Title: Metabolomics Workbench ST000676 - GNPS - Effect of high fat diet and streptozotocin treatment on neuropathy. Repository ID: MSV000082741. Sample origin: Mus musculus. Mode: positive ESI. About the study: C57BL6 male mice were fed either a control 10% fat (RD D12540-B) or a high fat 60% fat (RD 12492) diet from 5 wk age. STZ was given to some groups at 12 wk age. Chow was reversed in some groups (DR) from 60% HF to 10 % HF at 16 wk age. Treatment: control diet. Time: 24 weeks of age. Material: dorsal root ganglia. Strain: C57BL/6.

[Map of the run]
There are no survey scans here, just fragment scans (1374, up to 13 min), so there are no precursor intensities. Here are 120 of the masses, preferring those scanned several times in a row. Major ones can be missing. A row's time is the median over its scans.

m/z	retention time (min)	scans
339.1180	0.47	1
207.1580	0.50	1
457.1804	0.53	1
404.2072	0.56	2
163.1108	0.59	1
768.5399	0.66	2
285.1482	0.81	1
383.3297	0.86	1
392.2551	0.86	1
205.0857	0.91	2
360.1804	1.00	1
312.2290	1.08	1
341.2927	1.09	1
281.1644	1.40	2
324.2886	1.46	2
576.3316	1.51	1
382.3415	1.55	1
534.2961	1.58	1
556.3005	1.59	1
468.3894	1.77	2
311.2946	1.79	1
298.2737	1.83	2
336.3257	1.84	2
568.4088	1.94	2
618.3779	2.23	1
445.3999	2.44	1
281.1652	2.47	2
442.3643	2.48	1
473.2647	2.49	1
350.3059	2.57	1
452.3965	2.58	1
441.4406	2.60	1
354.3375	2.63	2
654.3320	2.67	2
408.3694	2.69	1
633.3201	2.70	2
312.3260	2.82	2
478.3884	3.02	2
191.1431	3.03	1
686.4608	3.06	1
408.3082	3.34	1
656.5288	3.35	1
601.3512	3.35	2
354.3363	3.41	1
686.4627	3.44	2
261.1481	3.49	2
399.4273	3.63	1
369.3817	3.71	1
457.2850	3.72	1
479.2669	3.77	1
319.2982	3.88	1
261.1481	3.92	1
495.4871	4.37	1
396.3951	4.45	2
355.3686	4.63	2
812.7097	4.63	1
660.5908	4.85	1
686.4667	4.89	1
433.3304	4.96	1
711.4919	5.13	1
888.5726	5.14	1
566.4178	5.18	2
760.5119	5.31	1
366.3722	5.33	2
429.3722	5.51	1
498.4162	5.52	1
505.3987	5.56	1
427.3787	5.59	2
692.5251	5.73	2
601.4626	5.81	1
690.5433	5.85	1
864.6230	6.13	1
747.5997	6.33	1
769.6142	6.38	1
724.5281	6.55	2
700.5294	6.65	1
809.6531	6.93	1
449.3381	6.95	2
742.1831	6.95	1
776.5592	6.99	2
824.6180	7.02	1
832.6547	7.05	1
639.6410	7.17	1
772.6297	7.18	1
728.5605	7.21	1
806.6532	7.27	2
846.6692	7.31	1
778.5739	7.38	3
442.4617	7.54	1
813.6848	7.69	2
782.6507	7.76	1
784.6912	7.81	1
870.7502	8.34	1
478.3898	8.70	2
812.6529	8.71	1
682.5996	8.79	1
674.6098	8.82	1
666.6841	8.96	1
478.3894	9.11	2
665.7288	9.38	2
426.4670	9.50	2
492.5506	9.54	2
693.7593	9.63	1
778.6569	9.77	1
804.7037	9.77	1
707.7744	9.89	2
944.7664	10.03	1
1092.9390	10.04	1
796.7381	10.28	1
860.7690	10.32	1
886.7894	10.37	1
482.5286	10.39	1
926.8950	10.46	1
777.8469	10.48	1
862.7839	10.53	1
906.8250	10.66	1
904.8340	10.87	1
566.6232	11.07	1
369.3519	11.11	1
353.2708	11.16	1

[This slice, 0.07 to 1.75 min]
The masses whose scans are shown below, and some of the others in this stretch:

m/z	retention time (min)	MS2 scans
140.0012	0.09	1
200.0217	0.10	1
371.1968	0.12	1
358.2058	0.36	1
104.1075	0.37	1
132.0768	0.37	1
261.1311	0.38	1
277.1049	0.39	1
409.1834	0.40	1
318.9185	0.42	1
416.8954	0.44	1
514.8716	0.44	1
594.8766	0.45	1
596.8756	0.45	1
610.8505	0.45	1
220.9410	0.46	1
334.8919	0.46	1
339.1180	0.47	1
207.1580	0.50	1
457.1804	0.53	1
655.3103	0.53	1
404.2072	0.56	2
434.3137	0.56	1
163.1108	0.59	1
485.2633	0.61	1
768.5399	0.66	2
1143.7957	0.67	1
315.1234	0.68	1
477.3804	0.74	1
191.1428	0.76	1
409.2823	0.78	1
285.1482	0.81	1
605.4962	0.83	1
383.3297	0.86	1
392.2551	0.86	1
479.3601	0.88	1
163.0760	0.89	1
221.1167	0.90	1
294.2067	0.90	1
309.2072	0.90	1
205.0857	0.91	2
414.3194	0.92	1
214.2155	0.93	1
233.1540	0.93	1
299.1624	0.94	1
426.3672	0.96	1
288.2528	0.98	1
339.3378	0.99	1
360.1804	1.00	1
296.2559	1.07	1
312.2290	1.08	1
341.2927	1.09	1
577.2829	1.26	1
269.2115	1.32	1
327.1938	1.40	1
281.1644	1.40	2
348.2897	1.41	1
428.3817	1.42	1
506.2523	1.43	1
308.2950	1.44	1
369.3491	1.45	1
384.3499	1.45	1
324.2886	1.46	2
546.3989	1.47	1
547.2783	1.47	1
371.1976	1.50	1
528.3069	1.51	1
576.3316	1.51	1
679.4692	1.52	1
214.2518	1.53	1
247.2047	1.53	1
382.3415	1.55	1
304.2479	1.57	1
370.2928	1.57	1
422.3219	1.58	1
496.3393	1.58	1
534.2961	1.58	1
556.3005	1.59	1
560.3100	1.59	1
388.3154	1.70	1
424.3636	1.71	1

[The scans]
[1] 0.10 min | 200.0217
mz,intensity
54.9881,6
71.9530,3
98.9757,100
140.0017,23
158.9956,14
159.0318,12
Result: Likely calcium adduct ion: CaC6H10NO4+.

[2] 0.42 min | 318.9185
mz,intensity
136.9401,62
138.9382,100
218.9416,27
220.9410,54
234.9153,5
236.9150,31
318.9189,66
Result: Reads as inorganic or metal-containing ion.

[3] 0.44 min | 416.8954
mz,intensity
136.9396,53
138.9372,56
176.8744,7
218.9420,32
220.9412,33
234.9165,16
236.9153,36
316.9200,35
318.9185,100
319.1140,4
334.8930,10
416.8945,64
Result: Reads as inorganic or metal-containing ion.

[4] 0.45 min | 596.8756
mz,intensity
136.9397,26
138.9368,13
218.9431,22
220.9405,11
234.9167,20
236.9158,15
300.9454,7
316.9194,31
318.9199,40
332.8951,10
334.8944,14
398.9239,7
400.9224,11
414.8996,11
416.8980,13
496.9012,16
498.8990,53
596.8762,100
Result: Reads as inorganic or metal-containing ion.

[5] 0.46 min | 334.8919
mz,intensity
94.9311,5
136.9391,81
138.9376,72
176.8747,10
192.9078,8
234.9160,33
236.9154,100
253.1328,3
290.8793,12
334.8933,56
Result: Reads as inorganic or metal-containing ion.

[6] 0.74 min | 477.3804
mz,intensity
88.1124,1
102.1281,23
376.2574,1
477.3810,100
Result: Fragments with one fitting formula: 102.1281 C6H16N+. Tentative formulas, best first: C27H49N4O3+, score 0.27.

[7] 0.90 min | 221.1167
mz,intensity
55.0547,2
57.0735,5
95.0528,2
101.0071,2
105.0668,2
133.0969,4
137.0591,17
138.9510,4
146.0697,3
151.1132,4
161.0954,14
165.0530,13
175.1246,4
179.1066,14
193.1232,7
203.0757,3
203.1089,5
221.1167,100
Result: Best ion formula, uncertain: C13H17O3+. Another ion of the same compound would help confirm this.

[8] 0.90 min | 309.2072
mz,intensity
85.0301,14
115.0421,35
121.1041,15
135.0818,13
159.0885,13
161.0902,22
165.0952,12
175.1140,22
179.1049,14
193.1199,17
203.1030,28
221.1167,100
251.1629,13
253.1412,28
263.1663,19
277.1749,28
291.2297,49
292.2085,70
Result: Mass differences fit C2H6O to 263.1663.

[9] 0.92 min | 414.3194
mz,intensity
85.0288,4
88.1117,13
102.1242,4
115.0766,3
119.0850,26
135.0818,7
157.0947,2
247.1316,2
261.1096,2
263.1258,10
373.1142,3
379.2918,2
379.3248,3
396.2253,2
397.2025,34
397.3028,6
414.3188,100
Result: Fragments with one fitting formula: 119.0850 C9H11+, 115.0766 C6H11O2+, 88.1117 C5H14N+, 85.0288 C4H5O2+.

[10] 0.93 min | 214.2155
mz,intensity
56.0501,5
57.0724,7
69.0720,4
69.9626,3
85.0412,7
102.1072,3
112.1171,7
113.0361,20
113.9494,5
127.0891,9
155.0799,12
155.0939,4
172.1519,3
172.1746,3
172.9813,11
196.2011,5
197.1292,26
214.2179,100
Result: Fragments with one fitting formula: 56.0501 C3H6N+.

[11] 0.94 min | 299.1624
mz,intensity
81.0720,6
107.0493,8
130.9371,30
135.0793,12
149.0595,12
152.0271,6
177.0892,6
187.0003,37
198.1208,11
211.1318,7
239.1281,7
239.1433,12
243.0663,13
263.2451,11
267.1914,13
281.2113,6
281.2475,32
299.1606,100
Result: The ion is C17H24NaO3+. Another ion of the same compound would help confirm this.

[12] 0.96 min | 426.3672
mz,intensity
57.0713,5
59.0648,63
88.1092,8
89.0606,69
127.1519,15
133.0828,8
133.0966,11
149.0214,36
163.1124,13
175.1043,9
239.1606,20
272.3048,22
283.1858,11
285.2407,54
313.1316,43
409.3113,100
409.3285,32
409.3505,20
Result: Fragments with one fitting formula: 163.1124 C11H15O+, 133.0966 C5H13N2O2+, 89.0606 C4H9O2+. Often a marker: 89.0606 (polyethylene glycol unit); isomers are possible.

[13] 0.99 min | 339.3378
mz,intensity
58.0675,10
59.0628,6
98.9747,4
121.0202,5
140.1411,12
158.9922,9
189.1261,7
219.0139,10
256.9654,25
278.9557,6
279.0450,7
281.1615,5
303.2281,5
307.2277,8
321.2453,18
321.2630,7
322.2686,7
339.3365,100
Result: Unassigned.

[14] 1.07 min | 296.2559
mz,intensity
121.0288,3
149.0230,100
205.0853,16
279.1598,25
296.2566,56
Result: Best ion formula, uncertain: C16H35NNaO2+. Another ion of the same compound would help confirm this.

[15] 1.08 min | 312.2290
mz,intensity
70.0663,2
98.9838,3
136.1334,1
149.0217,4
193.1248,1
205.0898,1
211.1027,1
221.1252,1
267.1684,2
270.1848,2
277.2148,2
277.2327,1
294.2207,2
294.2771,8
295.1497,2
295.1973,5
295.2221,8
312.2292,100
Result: Fragments with one fitting formula: 70.0663 C4H8N+. Often a marker: 70.0663 (proline immonium); isomers are possible.

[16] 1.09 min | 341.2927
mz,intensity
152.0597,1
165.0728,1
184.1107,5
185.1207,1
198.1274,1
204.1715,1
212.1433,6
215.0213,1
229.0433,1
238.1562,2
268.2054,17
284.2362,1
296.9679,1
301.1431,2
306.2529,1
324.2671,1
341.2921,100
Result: Tentative formulas, best first: C23H37N2+, score 0.53. Top candidate: [M+H]+ of C23H36N2. Assuming C23H37N2+: fragment formulas: 284.2362 C20H30N+, 268.2054 C19H26N+, 212.1433 C15H18N+, 198.1274 C14H16N+.

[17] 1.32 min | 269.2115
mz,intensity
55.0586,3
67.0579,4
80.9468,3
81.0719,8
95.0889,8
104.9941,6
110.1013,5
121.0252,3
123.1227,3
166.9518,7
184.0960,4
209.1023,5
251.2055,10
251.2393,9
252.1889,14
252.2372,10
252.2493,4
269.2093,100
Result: No confident match or formula.

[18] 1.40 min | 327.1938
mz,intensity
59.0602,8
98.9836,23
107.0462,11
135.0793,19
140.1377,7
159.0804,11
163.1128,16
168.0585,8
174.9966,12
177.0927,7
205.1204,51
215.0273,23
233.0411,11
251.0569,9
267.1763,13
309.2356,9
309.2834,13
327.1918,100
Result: Best ion formula, uncertain: C21H27O3+. This scan alone may not settle the call.

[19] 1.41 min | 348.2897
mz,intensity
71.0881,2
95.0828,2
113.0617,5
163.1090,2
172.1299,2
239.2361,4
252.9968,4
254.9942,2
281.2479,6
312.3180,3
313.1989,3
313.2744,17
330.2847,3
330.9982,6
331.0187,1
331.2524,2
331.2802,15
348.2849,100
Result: No annotation.

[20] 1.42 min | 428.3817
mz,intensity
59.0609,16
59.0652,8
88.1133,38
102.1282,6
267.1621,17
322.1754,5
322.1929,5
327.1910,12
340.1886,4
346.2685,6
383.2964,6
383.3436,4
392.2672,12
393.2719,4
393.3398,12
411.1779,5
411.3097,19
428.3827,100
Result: Fragments with one fitting formula: 102.1282 C6H16N+, 59.0609 C2H7N2+.

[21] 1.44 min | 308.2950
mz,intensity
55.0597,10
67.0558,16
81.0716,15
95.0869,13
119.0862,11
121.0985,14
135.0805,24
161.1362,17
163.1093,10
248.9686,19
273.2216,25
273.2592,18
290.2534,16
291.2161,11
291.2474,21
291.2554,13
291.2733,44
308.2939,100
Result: Best ion formula, uncertain: C20H38NO+.

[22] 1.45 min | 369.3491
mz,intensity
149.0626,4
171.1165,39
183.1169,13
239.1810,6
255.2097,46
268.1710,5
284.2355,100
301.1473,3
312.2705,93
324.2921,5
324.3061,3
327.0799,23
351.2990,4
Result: Best ion formula, uncertain: C27H45+. Possibly formed in the source.

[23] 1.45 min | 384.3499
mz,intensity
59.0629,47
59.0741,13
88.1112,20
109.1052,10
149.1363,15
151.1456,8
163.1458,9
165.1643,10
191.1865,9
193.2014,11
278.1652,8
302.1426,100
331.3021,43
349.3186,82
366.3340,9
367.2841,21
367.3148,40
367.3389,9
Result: Best ion formula, uncertain: C23H46NO3+. This scan alone may not settle the call.

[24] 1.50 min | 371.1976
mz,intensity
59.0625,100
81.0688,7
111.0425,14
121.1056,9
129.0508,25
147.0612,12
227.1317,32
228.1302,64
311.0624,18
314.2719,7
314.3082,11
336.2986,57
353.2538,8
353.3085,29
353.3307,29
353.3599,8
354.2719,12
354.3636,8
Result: No confident match or formula.

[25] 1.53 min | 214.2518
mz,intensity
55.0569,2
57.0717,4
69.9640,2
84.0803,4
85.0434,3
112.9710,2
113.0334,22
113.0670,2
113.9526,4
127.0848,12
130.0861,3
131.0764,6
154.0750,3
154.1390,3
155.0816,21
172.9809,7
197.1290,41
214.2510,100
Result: Not annotated.

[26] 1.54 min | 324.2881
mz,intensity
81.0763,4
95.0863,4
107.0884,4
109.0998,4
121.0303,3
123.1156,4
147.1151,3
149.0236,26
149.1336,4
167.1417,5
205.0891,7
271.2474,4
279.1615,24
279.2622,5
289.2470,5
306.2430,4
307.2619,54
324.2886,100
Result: Best ion formula, uncertain: C20H38NO2+.

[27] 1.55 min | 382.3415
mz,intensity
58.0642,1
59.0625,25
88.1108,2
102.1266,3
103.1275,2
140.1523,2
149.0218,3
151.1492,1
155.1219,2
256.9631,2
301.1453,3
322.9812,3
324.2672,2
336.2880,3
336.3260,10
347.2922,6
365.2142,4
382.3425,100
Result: Fragments with one fitting formula: 151.1492 C11H19+, 102.1266 C6H16N+, 58.0642 C3H8N+.

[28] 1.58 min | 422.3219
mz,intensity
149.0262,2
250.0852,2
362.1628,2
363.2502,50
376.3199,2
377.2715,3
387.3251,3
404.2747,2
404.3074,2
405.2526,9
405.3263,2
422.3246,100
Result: Tentatively the lipid CAR 16:0 (C23H45NO4, [M+Na]+). Another ion of the same compound would help confirm this.
Peak assignments: 422.3246 C23H45NNaO4+ (precursor) | 376.3199 C22H43NNaO2+ (loss of CH2O2) | 363.2502 C20H36NaO4+ (loss of C3H9N)

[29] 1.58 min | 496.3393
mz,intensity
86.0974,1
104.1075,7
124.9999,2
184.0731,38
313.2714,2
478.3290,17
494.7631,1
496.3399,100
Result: Lipid: LPC 16:0 (C24H50NO7P, [M+H]+).
Peak assignments: 496.3399 C24H51NO7P+ (precursor) | 478.3290 C24H49NO6P+ (loss of H2O) | 184.0731 C5H15NO4P+ | 124.9999 C2H6O4P+ | 104.1075 C5H14NO+

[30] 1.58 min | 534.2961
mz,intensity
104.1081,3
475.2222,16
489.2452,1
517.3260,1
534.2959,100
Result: Elutes with scan 29, and the two masses fit one molecule, C24H50NO7P, as [M+H]+ there and [M+K]+ here. That would make the ion C24H50KNO7P+.
Peak assignments: 534.2959 C24H50KNO7P+ (precursor) | 475.2222 C21H41KO7P+ (loss of C3H9N) | 104.1081 C5H14NO+

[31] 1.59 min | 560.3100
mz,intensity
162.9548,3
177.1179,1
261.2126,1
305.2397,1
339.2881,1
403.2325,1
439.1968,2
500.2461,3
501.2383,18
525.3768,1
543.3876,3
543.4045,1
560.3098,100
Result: Likely the lipid LPC 18:1 (C26H52NO7P, [M+K]+).
Peak assignments: 560.3098 C26H52KNO7P+ (precursor) | 501.2383 C23H43KO7P+ (loss of C3H9N) | 339.2881 C21H39O3+ | 162.9548 C2H5KO4P+

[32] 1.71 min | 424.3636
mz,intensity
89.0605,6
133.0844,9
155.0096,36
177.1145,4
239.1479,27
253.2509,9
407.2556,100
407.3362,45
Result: Mass differences fit NH3 to 407.3362. Fragments with one fitting formula: 89.0605 C4H9O2+.

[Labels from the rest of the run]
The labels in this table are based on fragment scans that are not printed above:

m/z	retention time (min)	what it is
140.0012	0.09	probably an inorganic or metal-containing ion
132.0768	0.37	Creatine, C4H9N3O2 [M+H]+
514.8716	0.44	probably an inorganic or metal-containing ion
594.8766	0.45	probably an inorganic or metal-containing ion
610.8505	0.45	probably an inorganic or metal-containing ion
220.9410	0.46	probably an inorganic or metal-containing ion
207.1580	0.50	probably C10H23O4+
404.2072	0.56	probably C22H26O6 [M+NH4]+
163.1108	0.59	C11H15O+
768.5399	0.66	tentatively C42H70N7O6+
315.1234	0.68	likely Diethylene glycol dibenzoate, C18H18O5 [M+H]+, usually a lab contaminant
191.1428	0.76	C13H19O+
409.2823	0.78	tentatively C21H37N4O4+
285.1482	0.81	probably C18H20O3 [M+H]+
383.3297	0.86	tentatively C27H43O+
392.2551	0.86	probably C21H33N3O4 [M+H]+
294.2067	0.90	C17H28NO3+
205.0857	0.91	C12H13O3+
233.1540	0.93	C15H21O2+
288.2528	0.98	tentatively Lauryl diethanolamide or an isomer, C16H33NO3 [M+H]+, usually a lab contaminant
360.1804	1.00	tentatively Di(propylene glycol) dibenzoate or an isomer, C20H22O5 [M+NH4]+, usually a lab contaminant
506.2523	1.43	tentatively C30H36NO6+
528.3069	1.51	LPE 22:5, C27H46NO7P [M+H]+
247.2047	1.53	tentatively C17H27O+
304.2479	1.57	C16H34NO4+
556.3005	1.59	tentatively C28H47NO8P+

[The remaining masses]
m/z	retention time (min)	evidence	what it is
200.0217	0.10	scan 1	probably a calcium adduct ion
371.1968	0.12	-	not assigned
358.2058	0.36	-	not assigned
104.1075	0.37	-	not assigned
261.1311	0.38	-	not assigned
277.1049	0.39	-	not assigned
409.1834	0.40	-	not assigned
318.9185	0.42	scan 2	probably an inorganic or metal-containing ion
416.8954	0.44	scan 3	probably an inorganic or metal-containing ion
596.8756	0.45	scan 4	probably an inorganic or metal-containing ion
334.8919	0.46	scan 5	probably an inorganic or metal-containing ion
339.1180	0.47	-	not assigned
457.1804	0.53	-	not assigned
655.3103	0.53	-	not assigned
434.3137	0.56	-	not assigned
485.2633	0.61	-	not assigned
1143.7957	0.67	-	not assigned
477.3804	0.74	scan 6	not assigned
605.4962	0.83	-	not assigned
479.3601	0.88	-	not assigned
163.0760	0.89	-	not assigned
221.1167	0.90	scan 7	tentatively C13H17O3+
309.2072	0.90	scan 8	not assigned
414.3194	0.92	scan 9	not assigned
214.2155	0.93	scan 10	not assigned
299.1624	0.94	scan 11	probably C17H24NaO3+
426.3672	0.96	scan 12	not assigned
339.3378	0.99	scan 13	not assigned
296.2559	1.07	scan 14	tentatively C16H35NNaO2+
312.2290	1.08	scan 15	not assigned
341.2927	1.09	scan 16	not assigned
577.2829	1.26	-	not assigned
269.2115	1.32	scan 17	not assigned
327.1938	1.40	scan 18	tentatively C21H27O3+
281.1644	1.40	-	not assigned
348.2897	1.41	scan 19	not assigned
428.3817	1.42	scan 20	not assigned
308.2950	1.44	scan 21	tentatively C20H38NO+
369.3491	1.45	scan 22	tentatively C27H45+
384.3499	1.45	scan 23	tentatively C23H46NO3+
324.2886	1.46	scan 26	tentatively C20H38NO2+
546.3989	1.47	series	probably a PEG-type polymer or detergent, in a series 44.026 Da apart in neutral mass
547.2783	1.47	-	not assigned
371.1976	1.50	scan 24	not assigned
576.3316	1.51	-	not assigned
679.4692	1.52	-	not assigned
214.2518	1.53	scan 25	not assigned
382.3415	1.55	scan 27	not assigned
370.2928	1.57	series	probably a PEG-type polymer or detergent, in a series 44.026 Da apart in neutral mass
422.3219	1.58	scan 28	tentatively CAR 16:0, C23H45NO4 [M+Na]+
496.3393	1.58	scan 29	LPC 16:0, C24H50NO7P [M+H]+
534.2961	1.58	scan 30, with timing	probably [M+K]+ of the molecule that gives 496.3393 (LPC 16:0)
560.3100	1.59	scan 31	likely LPC 18:1, C26H52NO7P [M+K]+
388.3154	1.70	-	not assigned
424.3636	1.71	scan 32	not assigned

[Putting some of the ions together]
- At 1.58 min, 2 masses probably come from one molecule, LPC 16:0 (C24H50NO7P): 496.3393 [M+H]+ and 534.2961 [M+K]+.